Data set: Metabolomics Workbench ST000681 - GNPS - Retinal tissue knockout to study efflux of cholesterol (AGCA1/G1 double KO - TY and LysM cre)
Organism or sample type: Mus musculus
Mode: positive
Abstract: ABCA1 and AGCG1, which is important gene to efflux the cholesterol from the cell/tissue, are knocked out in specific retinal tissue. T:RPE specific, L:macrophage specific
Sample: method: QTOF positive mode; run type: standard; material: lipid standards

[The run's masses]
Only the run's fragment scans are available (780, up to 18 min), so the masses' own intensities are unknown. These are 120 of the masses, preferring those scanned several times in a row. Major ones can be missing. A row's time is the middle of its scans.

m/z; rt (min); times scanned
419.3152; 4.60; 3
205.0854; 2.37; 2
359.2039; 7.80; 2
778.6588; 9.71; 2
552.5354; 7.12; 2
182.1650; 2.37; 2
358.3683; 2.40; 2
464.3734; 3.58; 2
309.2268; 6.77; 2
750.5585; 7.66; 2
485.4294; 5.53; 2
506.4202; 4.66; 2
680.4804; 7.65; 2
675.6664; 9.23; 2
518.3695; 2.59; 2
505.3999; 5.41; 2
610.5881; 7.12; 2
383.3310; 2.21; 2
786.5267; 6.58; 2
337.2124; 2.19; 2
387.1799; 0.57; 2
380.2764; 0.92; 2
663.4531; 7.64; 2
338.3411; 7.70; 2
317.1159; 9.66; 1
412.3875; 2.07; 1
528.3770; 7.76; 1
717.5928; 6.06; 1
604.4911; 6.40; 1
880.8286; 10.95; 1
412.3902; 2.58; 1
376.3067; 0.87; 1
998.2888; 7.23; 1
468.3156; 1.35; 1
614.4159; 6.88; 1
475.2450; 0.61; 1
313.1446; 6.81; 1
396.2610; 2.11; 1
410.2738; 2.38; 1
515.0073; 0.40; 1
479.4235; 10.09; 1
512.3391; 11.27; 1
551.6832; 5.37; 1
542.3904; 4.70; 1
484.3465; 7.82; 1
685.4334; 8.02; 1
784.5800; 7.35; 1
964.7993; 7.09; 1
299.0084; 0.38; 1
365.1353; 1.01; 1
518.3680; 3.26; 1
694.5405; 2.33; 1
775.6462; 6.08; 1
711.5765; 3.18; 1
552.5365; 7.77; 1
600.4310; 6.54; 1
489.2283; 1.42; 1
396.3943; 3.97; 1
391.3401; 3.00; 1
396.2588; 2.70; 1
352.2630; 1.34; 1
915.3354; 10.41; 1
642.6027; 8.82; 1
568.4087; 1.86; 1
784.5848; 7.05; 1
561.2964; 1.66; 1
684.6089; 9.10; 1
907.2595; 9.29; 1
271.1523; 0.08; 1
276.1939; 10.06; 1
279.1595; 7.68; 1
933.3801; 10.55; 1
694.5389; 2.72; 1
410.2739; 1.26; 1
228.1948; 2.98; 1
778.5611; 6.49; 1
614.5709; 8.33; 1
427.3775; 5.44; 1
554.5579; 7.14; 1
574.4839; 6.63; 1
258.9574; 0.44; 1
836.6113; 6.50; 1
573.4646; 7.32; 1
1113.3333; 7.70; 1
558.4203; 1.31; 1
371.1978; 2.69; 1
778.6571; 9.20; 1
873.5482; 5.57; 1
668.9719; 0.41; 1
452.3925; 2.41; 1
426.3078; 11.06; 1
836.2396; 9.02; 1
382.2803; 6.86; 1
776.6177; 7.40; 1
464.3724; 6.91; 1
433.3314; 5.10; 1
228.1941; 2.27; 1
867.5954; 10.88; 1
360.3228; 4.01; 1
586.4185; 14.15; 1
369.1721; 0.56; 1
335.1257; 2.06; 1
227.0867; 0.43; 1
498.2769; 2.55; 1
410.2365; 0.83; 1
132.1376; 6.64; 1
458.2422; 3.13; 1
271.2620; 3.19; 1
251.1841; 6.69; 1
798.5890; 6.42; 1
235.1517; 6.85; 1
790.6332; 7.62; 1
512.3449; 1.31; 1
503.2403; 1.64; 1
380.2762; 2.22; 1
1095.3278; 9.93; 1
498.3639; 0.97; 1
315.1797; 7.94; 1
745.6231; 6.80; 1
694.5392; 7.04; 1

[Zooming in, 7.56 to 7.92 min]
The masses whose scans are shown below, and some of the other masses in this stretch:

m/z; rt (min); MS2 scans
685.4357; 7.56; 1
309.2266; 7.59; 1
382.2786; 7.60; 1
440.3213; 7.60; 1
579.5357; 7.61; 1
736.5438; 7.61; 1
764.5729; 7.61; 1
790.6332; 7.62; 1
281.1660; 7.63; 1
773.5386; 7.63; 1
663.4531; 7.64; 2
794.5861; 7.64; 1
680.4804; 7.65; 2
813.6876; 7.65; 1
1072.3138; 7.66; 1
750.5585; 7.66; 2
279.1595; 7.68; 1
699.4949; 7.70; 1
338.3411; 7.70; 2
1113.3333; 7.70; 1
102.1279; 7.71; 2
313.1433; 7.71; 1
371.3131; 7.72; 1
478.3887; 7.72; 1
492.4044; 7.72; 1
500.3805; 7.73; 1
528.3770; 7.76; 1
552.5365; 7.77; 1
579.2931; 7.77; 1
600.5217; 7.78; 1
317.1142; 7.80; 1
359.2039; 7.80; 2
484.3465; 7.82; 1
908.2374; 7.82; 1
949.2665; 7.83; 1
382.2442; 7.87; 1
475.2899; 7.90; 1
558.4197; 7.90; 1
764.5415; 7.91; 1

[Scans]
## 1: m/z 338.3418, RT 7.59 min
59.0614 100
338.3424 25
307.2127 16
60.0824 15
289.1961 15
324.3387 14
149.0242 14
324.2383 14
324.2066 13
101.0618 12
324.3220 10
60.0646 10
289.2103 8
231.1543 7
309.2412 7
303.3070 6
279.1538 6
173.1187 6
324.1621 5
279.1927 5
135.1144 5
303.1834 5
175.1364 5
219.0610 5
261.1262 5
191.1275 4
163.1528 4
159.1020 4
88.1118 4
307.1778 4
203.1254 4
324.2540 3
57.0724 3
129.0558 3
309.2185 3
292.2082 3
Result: Tentative composition C22H44NO+. The call may need more than this one scan. Much of the strong signal is not assigned to this ion.

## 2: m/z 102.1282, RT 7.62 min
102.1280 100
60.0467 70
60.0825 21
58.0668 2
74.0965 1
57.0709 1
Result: Tentative composition C6H16N+.

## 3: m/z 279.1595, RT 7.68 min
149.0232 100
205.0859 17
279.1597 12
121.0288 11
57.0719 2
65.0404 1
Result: [M+H]+ of C16H22O4; a weak lead is Dibutyl phthalate, CCCCOC(=O)c1ccccc1C(=O)OCCCC or something close to it. Confidence 0.52. Likely class: Benzene and substituted derivatives.
Fragment ions: 279.1597 precursor; 205.0859 C12H13O3+ (C4H10O lost); 149.0232 C8H5O3+ (C8H18O lost); 121.0288 C7H5O2+ (C9H18O2 lost)

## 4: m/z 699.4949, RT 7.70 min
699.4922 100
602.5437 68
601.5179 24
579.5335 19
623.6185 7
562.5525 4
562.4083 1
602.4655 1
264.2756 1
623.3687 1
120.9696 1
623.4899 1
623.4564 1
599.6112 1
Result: Tentative composition C37H73NaO8P+. This scan alone may not settle the call.

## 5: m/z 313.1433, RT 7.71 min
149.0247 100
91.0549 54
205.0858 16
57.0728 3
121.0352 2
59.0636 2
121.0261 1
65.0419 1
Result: The ion is C19H21O4+. This scan alone may not settle the call.

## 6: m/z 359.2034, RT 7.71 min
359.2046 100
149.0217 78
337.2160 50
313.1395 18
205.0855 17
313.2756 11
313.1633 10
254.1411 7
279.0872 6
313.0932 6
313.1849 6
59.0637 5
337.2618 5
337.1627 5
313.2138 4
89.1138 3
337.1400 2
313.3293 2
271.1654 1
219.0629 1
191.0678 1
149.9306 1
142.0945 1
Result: Tentative composition C16H32NaO7+. Another ion of the same compound would help confirm this.

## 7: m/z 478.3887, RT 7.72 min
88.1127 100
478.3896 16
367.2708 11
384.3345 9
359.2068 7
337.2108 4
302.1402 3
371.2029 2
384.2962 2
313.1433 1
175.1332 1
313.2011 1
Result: Tentative composition C29H52NO4+. Confidence 0.55. Likely class: Steroids and steroid derivatives.
Fragment ions: 478.3896 precursor; 88.1127 C5H14N+

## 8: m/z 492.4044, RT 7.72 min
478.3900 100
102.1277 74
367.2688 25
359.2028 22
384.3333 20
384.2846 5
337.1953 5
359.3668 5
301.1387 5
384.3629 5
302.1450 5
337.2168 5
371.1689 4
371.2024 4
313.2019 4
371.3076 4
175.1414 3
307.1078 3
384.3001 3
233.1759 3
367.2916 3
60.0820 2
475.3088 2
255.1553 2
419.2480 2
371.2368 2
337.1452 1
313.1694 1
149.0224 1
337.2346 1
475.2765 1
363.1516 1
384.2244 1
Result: The ion is C30H54NO4+. This scan alone may not settle the call. Confidence 0.94.
Fragment ions: 478.3900 C29H52NO4+ (CH2 lost); 384.3629 C27H46N+ (C3H8O4 lost); 359.3668 C26H47+ (C4H7NO4 lost); 102.1277 C6H16N+

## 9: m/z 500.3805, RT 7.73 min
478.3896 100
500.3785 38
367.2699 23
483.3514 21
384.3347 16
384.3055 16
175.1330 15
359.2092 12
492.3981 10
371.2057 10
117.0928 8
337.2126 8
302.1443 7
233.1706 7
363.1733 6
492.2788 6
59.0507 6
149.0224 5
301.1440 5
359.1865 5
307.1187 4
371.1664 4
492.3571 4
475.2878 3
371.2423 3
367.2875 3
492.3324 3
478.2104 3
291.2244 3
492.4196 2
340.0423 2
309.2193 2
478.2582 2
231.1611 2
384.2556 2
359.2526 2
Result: Tentative composition C24H54NO9+. The call may need more than this one scan.

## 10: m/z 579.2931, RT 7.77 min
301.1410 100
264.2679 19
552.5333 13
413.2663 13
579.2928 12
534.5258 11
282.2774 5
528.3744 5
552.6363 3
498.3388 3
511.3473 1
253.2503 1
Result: Tentative composition C32H44NaO8+. Confidence 0.51.

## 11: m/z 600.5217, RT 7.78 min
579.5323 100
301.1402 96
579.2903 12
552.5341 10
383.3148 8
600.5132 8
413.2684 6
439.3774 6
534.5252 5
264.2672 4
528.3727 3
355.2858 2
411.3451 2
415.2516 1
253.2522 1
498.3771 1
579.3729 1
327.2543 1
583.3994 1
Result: Tentative composition C35H70NO6+. Much of the strong signal is not assigned to this ion.

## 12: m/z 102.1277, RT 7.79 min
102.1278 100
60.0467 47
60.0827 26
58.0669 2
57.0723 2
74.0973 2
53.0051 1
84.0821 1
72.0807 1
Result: Tentative composition C6H16N+.

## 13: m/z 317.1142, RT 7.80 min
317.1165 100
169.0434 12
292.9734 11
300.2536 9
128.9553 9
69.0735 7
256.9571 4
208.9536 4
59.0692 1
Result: The ion is C16H22KO4+. This scan alone may not settle the call.

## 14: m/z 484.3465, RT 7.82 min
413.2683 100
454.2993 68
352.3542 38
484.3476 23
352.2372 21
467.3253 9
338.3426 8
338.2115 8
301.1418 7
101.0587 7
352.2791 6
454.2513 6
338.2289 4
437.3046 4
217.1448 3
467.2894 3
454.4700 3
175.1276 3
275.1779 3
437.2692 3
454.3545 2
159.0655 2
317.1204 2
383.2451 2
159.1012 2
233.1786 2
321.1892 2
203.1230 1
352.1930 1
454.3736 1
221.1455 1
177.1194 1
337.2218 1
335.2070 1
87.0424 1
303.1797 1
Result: Candidate ion formulas, none certain: C27H50NO4S+, score 0.39.

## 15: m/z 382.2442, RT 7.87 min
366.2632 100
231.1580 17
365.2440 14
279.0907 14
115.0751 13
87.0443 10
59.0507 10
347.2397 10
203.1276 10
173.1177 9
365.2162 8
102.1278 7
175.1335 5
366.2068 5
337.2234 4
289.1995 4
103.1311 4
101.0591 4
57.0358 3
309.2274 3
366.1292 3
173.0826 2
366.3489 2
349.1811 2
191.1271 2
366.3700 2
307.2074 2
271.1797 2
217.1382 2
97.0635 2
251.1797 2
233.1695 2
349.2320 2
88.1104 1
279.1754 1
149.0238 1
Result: Low-mass fragments fit 102.1278 C6H16N+, 87.0443 C4H7O2+.

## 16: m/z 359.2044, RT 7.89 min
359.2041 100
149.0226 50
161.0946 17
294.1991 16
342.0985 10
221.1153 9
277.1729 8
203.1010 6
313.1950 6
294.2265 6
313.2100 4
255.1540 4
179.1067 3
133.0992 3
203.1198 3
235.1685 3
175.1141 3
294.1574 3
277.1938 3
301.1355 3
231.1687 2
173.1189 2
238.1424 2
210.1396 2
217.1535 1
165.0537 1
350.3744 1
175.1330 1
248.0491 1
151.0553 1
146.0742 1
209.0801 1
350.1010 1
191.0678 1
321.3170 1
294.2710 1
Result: Tentative composition C16H32NaO7+. Another ion of the same compound would help confirm this.

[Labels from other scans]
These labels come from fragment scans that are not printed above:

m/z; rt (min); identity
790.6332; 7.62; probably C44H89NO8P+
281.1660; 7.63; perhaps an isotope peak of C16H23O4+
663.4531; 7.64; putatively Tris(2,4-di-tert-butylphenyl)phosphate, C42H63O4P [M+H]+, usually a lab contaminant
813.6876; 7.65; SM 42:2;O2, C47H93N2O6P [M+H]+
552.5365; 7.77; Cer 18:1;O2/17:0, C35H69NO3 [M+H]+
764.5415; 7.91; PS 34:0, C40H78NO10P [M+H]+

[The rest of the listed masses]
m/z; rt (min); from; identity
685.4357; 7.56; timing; probably [M+Na]+ of the molecule that gives 663.4531 (putatively Tris(2,4-di-tert-butylphenyl)phosphate), usually a lab contaminant
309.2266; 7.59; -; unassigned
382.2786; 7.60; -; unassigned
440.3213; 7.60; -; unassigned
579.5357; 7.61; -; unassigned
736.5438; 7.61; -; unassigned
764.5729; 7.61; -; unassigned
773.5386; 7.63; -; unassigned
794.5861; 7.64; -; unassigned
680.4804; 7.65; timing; probably [M+NH4]+ of the molecule that gives 663.4531 (putatively Tris(2,4-di-tert-butylphenyl)phosphate), usually a lab contaminant
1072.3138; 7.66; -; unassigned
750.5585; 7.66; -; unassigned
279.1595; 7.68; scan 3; tentatively Dibutyl phthalate or an isomer, C16H22O4 [M+H]+, usually a lab contaminant
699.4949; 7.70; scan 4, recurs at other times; tentatively C37H73NaO8P+ (perhaps background, or a peak's tail)
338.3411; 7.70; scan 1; tentatively C22H44NO+ (the spectrum may be mixed)
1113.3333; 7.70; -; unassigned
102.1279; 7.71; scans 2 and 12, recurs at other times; tentatively C6H16N+ (perhaps background, or a peak's tail)
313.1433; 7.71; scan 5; probably C19H21O4+
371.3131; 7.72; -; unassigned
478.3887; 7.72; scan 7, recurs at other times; tentatively C29H52NO4+ (perhaps background, or a peak's tail)
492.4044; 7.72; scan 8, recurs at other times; probably C30H54NO4+ (perhaps background, or a peak's tail)
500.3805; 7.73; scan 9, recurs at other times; tentatively C24H54NO9+ (perhaps background, or a peak's tail)
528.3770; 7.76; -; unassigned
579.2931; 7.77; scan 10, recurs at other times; tentatively C32H44NaO8+ (perhaps background, or a peak's tail)
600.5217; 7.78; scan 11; tentatively C35H70NO6+ (the spectrum may be mixed)
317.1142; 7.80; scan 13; probably C16H22KO4+
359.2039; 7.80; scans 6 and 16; tentatively C16H32NaO7+
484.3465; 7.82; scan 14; unassigned
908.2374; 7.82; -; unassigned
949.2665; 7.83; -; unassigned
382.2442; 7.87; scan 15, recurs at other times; unassigned (perhaps background, or a peak's tail)
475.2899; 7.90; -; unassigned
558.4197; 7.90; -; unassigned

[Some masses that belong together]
- At 7.64 min, 3 masses probably come from one molecule, putatively Tris(2,4-di-tert-butylphenyl)phosphate (C42H63O4P), usually a lab contaminant: 663.4531 [M+H]+, 685.4357 [M+Na]+ and 680.4804 [M+NH4]+.